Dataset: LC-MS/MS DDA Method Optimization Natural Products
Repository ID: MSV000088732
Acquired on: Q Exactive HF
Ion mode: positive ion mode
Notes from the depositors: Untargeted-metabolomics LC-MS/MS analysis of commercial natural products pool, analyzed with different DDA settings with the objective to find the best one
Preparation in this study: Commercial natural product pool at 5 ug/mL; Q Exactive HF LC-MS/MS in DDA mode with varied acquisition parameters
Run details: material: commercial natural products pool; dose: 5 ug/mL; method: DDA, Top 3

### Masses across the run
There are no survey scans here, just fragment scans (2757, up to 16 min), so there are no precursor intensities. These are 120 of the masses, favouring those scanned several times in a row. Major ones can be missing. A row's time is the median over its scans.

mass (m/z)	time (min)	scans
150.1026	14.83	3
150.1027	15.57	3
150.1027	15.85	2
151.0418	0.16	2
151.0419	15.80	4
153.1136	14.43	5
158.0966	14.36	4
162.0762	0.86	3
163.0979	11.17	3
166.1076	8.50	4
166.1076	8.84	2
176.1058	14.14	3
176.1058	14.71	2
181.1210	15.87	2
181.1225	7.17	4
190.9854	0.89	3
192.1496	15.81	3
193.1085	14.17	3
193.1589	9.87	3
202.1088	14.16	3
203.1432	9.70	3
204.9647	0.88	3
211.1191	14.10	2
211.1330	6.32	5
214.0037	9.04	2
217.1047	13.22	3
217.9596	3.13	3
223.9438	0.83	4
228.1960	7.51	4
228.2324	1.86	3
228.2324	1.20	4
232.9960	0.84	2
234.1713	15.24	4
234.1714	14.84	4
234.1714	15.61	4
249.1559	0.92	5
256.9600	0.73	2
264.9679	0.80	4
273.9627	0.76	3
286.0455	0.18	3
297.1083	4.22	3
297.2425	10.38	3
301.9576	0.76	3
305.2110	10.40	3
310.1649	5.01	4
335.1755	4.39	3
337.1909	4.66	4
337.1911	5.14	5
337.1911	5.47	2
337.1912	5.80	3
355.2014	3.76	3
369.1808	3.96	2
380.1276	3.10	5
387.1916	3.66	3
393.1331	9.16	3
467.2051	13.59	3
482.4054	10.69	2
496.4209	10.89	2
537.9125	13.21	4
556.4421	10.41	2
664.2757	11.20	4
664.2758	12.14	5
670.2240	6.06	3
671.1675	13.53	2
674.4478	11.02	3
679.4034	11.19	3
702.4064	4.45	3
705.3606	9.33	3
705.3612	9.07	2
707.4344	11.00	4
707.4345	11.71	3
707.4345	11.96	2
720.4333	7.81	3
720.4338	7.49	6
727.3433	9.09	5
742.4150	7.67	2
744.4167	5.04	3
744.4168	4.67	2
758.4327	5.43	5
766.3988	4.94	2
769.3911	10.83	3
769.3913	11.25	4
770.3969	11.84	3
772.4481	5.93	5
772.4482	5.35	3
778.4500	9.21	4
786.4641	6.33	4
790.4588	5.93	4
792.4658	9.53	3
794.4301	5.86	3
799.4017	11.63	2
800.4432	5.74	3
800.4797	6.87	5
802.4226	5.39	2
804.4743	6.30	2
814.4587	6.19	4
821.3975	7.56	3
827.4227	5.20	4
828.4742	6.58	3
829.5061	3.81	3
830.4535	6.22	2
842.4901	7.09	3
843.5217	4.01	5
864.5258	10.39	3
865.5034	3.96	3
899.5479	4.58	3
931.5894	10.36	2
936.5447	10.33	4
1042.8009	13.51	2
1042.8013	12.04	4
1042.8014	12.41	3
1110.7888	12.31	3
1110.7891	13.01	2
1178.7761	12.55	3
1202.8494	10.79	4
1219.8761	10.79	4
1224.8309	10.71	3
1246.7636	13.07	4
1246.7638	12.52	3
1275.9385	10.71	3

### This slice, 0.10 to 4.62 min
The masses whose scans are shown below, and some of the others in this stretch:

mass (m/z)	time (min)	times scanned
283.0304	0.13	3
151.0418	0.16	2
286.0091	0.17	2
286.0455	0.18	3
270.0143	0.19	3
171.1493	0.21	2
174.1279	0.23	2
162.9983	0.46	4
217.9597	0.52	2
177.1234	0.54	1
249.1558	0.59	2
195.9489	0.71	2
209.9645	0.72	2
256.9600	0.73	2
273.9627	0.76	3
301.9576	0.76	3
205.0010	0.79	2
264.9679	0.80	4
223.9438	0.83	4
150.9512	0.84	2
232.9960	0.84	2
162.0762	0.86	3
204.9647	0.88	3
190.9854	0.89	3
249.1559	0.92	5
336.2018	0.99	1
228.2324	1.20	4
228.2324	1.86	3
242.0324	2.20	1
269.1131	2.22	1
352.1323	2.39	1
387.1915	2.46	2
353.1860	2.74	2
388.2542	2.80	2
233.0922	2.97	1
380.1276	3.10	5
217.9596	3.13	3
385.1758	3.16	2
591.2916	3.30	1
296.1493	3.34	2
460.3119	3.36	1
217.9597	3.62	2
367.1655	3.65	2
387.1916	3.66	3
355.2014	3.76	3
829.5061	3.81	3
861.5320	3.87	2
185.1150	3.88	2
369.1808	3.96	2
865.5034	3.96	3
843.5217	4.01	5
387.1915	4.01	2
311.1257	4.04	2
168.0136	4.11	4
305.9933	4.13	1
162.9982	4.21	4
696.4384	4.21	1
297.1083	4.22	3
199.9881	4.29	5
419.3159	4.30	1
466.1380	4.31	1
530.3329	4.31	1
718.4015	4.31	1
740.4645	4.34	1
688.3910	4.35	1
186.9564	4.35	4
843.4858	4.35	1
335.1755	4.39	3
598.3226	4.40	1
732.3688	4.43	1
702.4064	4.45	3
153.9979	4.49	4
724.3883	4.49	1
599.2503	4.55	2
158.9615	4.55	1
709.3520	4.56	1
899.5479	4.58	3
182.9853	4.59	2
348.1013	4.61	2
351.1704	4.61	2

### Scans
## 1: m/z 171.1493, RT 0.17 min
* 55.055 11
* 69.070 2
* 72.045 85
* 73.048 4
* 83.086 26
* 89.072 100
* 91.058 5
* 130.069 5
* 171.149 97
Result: Likely formula C9H18N2O ([M+H]+, ion C9H19N2O+). (p = 0.90).
Ranked candidates for C9H18N2O [M+H]+: 3-Cyclohexyl-1,1-dimethylurea, CN(C)C(=O)NC1CCCCC1 0.14; none of these 0.86
Assigned peaks: 171.149 C9H19N2O+ precursor; 89.072 C3H9N2O+; 83.086 C6H11+; 72.045 C3H6NO+; 55.055 C4H7+

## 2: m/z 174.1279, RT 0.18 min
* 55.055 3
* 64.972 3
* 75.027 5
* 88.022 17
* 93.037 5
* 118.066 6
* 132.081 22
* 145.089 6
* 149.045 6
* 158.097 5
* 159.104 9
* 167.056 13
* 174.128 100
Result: Tentatively 2,2,4-Trimethyl-1,2-dihydroquinoline, CC1=CC(C)(C)Nc2ccccc21 or a related isomer (C12H15N, [M+H]+). (p = 0.69).
Ranked candidates for C12H15N [M+H]+: 2,2,4-Trimethyl-1,2-dihydroquinoline, CC1=CC(C)(C)Nc2ccccc21 0.41; none of these 0.59
Assigned peaks: 174.128 C12H16N+ precursor; 159.104 C11H13N+•; 158.097 C11H12N+; 145.089 C10H11N+•; 132.081 C9H10N+; 118.066 C8H8N+; 55.055 C4H7+

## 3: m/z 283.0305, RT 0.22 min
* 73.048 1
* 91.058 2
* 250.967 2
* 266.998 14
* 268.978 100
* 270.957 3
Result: Likely inorganic or metal-containing ion. (p = 0.80)

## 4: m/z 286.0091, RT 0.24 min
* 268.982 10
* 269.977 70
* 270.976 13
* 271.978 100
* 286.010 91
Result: Likely inorganic or metal-containing ion. This scan alone may not settle the call. (p = 0.78)

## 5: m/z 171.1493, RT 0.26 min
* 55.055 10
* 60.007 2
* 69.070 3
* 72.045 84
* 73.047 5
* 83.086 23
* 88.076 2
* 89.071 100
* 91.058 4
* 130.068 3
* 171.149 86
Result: Likely formula C9H18N2O ([M+H]+, ion C9H19N2O+). (p = 0.90).
Ranked candidates for C9H18N2O [M+H]+: 3-Cyclohexyl-1,1-dimethylurea, CN(C)C(=O)NC1CCCCC1 0.14; none of these 0.86
Assigned peaks: 171.149 C9H19N2O+ precursor; 89.071 C3H9N2O+; 83.086 C6H11+; 72.045 C3H6NO+; 55.055 C4H7+

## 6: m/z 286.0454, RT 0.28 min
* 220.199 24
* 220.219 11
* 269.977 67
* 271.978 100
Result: Likely inorganic or metal-containing ion. (p = 0.80)

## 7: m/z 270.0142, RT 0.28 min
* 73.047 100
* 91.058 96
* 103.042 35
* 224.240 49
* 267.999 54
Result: Likely siloxane background ion. This scan alone may not settle the call. (p = 0.93)

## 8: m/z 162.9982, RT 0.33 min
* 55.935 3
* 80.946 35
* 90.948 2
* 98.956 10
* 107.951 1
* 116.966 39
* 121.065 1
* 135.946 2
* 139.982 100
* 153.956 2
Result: Likely inorganic or metal-containing ion. (p = 0.80)

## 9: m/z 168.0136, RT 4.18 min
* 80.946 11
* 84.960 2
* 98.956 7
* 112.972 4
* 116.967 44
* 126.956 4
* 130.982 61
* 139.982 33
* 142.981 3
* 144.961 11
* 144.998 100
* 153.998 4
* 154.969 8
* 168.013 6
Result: Likely inorganic or metal-containing ion. (p = 0.80)

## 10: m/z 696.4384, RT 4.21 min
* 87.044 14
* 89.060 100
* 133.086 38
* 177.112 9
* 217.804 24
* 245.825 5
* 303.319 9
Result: [M+NH4]+ of C30H62O16, probably HO-PEG15-OH, OCCOCCOCCOCCOCCOCCOCCOCCOCCOCCOCCOCCOCCOCCOCCO. (p = 0.87). Class: Organooxygen compounds.
Ranked candidates for C30H62O16 [M+NH4]+: HO-PEG15-OH, OCCOCCOCCOCCOCCOCCOCCOCCOCCOCCOCCOCCOCCOCCOCCO 0.87; none of these 0.13
Assigned peaks: 177.112 C8H17O4+ from *CCOCCOCCOCCO; 133.086 C6H13O3+ from *CCOCCOCCO; 89.060 C4H9O2+ from *CCOCCO; 87.044 C4H7O2+

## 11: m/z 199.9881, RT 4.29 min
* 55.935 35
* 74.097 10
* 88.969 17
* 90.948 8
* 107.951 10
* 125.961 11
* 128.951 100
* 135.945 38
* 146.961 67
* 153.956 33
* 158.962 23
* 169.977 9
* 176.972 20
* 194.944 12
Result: Likely inorganic or metal-containing ion. (p = 0.80)

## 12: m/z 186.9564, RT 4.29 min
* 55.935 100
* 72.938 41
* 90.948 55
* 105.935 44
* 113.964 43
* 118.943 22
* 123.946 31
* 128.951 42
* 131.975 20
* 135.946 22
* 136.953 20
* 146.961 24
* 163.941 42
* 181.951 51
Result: Likely inorganic or metal-containing ion. (p = 0.80)

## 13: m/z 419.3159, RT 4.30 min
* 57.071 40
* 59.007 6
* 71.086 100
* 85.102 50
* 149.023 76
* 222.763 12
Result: Likely formula C26H42O4 ([M+H]+, ion C26H43O4+). (p = 0.97). Class: Benzene and substituted derivatives.
Assigned peaks: 149.023 C8H5O3+; 85.102 C6H13+; 71.086 C5H11+; 57.071 C4H9+

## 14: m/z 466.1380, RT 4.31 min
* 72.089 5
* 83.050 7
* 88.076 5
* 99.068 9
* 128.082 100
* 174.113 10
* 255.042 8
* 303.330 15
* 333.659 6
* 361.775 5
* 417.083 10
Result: Small ions: 174.113 C8H16NO3+, 128.082 C5H10N3O+, 88.076 C4H10NO+.

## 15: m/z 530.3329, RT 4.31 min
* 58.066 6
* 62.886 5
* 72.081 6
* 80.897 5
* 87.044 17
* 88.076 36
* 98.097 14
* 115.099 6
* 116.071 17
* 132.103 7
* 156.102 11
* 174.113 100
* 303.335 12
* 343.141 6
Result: Ion formula probably C27H48NO9+. (p = 0.61). Class: Organooxygen compounds.
Assigned peaks: 174.113 C8H16NO3+; 156.102 C8H14NO2+; 132.103 C6H14NO2+; 116.071 C5H10NO2+; 98.097 C6H12N+; 88.076 C4H10NO+; 87.044 C4H7O2+; 72.081 C4H10N+; 58.066 C3H8N+

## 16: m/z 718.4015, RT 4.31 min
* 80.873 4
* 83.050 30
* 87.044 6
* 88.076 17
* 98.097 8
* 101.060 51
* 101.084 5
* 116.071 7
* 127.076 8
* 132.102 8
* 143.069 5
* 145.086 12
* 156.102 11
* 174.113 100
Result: Tentatively COC1C(O)CC(=O)OC(C)C(O)C=CC=CC(O)C(C)CC(CC=O)C1OC1OC(C)C(OC2CC(C)(O)C(O)C(C)O2)C(N(C)C)C1O or a related isomer (C35H59NO14, [M+H]+). (p = 0.53). Class: Organooxygen compounds.
Ranked candidates for C35H59NO14 [M+H]+: COC1C(O)CC(=O)OC(C)C(O)C=CC=CC(O)C(C)CC(CC=O)C1OC1OC(C)C(OC2CC(C)(O)C(O)C(C)O2)C(N(C)C)C1O 0.35; none of these 0.65
Assigned peaks: 174.113 C8H16NO3+; 156.102 C8H14NO2+; 145.086 C7H13O3+; 132.102 C6H14NO2+; 127.076 C7H11O2+; 116.071 C5H10NO2+; 101.060 C5H9O2+; 98.097 C6H12N+; 88.076 C4H10NO+; 87.044 C4H7O2+; 83.050 C5H7O+

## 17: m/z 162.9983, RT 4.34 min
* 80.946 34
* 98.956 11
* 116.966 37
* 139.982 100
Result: Likely inorganic or metal-containing ion. (p = 0.80)

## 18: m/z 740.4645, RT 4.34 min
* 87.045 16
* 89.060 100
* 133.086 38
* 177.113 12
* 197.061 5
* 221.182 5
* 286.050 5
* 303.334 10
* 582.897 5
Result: [M+NH4]+ of C32H66O17, probably HO-PEG16-OH, OCCOCCOCCOCCOCCOCCOCCOCCOCCOCCOCCOCCOCCOCCOCCOCCO. (p = 0.82). Class: Organooxygen compounds.
Ranked candidates for C32H66O17 [M+NH4]+: HO-PEG16-OH, OCCOCCOCCOCCOCCOCCOCCOCCOCCOCCOCCOCCOCCOCCOCCOCCO 0.82; none of these 0.18
Assigned peaks: 197.061 C13H9O2+; 177.113 C8H17O4+ from *CCOCCOCCOCCO; 133.086 C6H13O3+ from *CCOCCOCCO; 89.060 C4H9O2+ from *CCOCCO; 87.045 C4H7O2+

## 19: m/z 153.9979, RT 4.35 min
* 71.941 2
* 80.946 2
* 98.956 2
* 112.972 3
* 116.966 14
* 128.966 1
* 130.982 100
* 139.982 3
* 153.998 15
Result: Likely inorganic or metal-containing ion. (p = 0.80)

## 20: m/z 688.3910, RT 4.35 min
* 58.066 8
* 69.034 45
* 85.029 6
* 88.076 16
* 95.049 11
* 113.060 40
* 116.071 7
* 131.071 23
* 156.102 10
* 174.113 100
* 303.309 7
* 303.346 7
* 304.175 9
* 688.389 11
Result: Likely formula C34H57NO13 ([M+H]+, ion C34H58NO13+). (p = 0.74). Class: Organooxygen compounds.
Assigned peaks: 688.389 C34H58NO13+ precursor; 174.113 C8H16NO3+; 156.102 C8H14NO2+; 131.071 C6H11O3+; 116.071 C5H10NO2+; 113.060 C6H9O2+; 95.049 C6H7O+; 88.076 C4H10NO+; 85.029 C4H5O2+; 69.034 C4H5O+; 58.066 C3H8N+

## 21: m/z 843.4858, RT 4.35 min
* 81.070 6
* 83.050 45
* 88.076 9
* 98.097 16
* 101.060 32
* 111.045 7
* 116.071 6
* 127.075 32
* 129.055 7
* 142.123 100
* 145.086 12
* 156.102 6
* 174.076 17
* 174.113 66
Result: Likely formula C42H70N2O15 ([M+H]+, ion C42H71N2O15+). (p = 0.73).
Assigned peaks: 174.113 C8H16NO3+; 174.076 C7H12NO4+; 156.102 C8H14NO2+; 145.086 C7H13O3+; 142.123 C8H16NO+; 129.055 C6H9O3+; 127.075 C7H11O2+; 116.071 C5H10NO2+; 111.045 C6H7O2+; 101.060 C5H9O2+; 98.097 C6H12N+; 88.076 C4H10NO+; 83.050 C5H7O+; 81.070 C6H9+

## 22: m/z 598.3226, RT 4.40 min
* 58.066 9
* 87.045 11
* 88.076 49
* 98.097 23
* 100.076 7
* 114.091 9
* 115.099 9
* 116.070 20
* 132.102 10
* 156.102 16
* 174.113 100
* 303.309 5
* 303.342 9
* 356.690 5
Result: Tentatively COC1C(OC(C)=O)CC(=O)OC(C)CC=CC=CC(=O)C(C)CC(CC=O)C1OC1OC(C)C(O)C(N(C)C)C1O or a related isomer (C30H47NO11, [M+H]+). (p = 0.52). Class: Organooxygen compounds.
Ranked candidates for C30H47NO11 [M+H]+: COC1C(OC(C)=O)CC(=O)OC(C)CC=CC=CC(=O)C(C)CC(CC=O)C1OC1OC(C)C(O)C(N(C)C)C1O 0.41; none of these 0.59
Assigned peaks: 174.113 C8H16NO3+; 156.102 C8H14NO2+; 132.102 C6H14NO2+; 116.070 C5H10NO2+; 114.091 C6H12NO+; 100.076 C5H10NO+; 98.097 C6H12N+; 88.076 C4H10NO+; 87.045 C4H7O2+; 58.066 C3H8N+

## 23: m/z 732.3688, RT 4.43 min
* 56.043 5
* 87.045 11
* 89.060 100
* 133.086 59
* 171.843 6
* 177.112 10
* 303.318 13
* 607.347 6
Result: Tentatively O=S(=O)(O)OCCOCCOCCOCCOCCOCCOCCOCCOCCOCCOCCOCCOCCOCCO (C28H58O18S, [M+NH4]+). (p = 0.66).
Ranked candidates for C28H58O18S [M+NH4]+: O=S(=O)(O)OCCOCCOCCOCCOCCOCCOCCOCCOCCOCCOCCOCCOCCOCCO 0.66; none of these 0.34
Assigned peaks: 177.112 C8H17O4+; 133.086 C6H13O3+; 89.060 C4H9O2+; 87.045 C4H7O2+

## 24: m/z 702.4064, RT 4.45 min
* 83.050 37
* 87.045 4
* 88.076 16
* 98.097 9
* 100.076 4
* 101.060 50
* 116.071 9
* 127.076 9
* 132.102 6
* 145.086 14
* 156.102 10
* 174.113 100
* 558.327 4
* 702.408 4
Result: [M+H]+ of C35H59NO13, probably Turimycin, COC1C(O)CC(=O)OC(C)CC=CC=CC(O)C(C)CC(CC=O)C1OC1OC(C)C(OC2CC(C)(O)C(O)C(C)O2)C(N(C)C)C1O. (p = 0.78). Class: Organooxygen compounds.
Ranked candidates for C35H59NO13 [M+H]+: Turimycin, COC1C(O)CC(=O)OC(C)CC=CC=CC(O)C(C)CC(CC=O)C1OC1OC(C)C(OC2CC(C)(O)C(O)C(C)O2)C(N(C)C)C1O 0.78; none of these 0.22
Assigned peaks: 702.408 C35H60NO13+ precursor; 558.327 C28H48NO10+; 174.113 C8H16NO3+; 156.102 C8H14NO2+; 145.086 C7H13O3+ from *C1CC(C)(O)C(O)C(C)O1; 132.102 C6H14NO2+; 127.076 C7H11O2+; 116.071 C5H10NO2+; 101.060 C5H9O2+; 100.076 C5H10NO+; 98.097 C6H12N+; 88.076 C4H10NO+; 87.045 C4H7O2+; 83.050 C5H7O+

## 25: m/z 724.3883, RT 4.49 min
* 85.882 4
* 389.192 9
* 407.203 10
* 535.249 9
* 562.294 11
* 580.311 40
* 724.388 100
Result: Elutes with scan 24, and the two masses fit one molecule, C35H59NO13, as [M+H]+ there and [M+Na]+ here. Tentatively Turimycin, COC1C(O)CC(=O)OC(C)CC=CC=CC(O)C(C)CC(CC=O)C1OC1OC(C)C(OC2CC(C)(O)C(O)C(C)O2)C(N(C)C)C1O (C35H59NO13, [M+Na]+). (p = 0.68). Class: Organooxygen compounds.
Ranked candidates for C35H59NO13 [M+Na]+: Turimycin, COC1C(O)CC(=O)OC(C)CC=CC=CC(O)C(C)CC(CC=O)C1OC1OC(C)C(OC2CC(C)(O)C(O)C(C)O2)C(N(C)C)C1O 0.68; COC1C(O)CC(=O)OC(C)CC=CC=CC(O)C(C)CC(C(C)=O)C1OC1OC(C)C(OC2CC(C)(O)C(O)C(C)O2)C(N(C)C)C1O 0.03; none of these 0.29
Assigned peaks: 724.388 C35H59NNaO13+ precursor; 580.311 C28H47NNaO10+

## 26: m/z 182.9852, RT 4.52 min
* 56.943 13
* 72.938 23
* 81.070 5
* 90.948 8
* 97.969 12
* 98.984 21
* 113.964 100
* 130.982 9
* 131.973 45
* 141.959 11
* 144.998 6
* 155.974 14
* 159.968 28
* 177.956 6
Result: Likely inorganic or metal-containing ion. (p = 0.80)

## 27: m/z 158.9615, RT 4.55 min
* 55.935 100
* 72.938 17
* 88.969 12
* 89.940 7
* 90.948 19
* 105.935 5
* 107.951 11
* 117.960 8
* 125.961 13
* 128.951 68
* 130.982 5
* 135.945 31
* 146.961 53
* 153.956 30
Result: Likely salt cluster ion. (p = 0.80)

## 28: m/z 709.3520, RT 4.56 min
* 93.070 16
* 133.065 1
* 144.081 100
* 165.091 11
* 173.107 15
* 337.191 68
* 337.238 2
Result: Small ions: 173.107 C11H13N2+, 144.081 C10H10N+, 93.070 C7H9+.

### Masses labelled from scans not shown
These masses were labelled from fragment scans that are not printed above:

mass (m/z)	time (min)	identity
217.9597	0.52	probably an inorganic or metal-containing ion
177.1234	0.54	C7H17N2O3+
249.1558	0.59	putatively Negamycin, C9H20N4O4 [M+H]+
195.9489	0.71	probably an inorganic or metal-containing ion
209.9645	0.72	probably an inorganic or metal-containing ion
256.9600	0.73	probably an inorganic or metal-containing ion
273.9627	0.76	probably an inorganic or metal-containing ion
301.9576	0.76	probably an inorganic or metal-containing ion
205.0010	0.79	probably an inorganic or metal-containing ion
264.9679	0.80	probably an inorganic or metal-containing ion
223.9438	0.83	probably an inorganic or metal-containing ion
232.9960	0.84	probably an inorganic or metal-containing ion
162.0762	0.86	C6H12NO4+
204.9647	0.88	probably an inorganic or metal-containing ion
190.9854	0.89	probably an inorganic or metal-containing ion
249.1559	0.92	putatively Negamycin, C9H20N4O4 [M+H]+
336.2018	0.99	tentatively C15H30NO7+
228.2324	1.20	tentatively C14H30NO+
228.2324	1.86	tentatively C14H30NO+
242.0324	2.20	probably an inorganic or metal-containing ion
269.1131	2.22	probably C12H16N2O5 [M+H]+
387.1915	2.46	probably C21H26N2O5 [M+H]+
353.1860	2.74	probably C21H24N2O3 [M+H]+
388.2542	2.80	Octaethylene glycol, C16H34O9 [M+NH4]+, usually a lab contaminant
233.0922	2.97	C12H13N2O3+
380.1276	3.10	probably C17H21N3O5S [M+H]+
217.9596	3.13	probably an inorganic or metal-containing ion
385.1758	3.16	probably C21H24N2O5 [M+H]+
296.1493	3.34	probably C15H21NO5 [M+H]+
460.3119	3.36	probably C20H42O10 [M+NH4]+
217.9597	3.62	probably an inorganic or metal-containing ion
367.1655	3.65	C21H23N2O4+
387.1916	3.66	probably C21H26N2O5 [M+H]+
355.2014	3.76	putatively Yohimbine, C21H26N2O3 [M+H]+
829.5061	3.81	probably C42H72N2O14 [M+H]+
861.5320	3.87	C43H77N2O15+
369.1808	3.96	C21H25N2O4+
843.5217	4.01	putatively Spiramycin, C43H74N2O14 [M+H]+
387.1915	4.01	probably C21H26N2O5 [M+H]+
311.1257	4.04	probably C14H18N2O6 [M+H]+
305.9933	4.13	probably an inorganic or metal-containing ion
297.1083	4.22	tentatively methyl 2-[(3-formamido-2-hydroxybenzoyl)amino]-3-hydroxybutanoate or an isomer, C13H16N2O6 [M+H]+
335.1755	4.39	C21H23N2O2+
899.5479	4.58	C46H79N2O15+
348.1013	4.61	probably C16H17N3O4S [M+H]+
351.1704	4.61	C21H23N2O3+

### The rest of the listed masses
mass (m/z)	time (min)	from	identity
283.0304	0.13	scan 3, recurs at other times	probably an inorganic or metal-containing ion (perhaps background, or a peak's tail)
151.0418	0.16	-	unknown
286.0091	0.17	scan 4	probably an inorganic or metal-containing ion
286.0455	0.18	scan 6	probably an inorganic or metal-containing ion
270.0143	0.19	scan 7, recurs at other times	probably a siloxane background ion (perhaps background, or a peak's tail)
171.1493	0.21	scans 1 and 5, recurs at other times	probably C9H18N2O [M+H]+ (perhaps background, or a peak's tail)
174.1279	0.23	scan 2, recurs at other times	tentatively 2,2,4-Trimethyl-1,2-dihydroquinoline or an isomer, C12H15N [M+H]+, usually a lab contaminant (perhaps background, or a peak's tail)
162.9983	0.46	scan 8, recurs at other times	probably an inorganic or metal-containing ion (perhaps background, or a peak's tail)
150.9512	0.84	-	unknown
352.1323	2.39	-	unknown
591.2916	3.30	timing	probably [2M+H]+ of the molecule that gives 296.1493 (C15H21NO5)
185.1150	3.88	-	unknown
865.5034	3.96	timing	probably [M+Na]+ of the molecule that gives 843.5217 (putatively Spiramycin)
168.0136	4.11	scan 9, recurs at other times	probably an inorganic or metal-containing ion (perhaps background, or a peak's tail)
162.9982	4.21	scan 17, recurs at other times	probably an inorganic or metal-containing ion (perhaps background, or a peak's tail)
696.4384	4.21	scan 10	likely HO-PEG15-OH, C30H62O16 [M+NH4]+, usually a lab contaminant
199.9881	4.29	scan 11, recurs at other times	probably an inorganic or metal-containing ion (perhaps background, or a peak's tail)
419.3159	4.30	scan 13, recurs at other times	probably C26H42O4 [M+H]+ (perhaps background, or a peak's tail)
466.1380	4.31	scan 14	unknown
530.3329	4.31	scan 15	tentatively C27H48NO9+
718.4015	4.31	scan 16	tentatively COC1C(O)CC(=O)OC(C)C(O)C=CC=CC(O)C(C)CC(CC=O)C1OC1OC(C)C(OC2CC(C)(O)C(O)C(C)O2)C(N(C)C)C1O or an isomer, C35H59NO14 [M+H]+
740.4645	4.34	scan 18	likely HO-PEG16-OH, C32H66O17 [M+NH4]+, usually a lab contaminant
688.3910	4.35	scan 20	probably C34H57NO13 [M+H]+
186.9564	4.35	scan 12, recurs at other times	probably an inorganic or metal-containing ion (perhaps background, or a peak's tail)
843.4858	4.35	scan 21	probably C42H70N2O15 [M+H]+
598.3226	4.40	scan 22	tentatively COC1C(OC(C)=O)CC(=O)OC(C)CC=CC=CC(=O)C(C)CC(CC=O)C1OC1OC(C)C(O)C(N(C)C)C1O or an isomer, C30H47NO11 [M+H]+
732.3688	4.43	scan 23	tentatively O=S(=O)(O)OCCOCCOCCOCCOCCOCCOCCOCCOCCOCCOCCOCCOCCOCCO, C28H58O18S [M+NH4]+, usually a lab contaminant
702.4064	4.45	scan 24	likely Turimycin, C35H59NO13 [M+H]+
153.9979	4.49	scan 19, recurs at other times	probably an inorganic or metal-containing ion (perhaps background, or a peak's tail)
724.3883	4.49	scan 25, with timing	probably [M+Na]+ of the molecule that gives 702.4064 (likely Turimycin)
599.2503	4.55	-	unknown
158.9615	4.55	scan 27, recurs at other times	probably a salt cluster ion (perhaps background, or a peak's tail)
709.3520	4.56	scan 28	unknown
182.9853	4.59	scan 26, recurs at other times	probably an inorganic or metal-containing ion (perhaps background, or a peak's tail)

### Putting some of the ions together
- At 3.34 min, 2 masses probably come from one molecule, C15H21NO5: 296.1493 [M+H]+ and 591.2916 [2M+H]+.
- At 4.01 min, 2 masses probably come from one molecule, putatively Spiramycin (C43H74N2O14): 843.5217 [M+H]+ and 865.5034 [M+Na]+.
- At 4.45 min, 2 masses probably come from one molecule, likely Turimycin (C35H59NO13): 702.4064 [M+H]+ and 724.3883 [M+Na]+.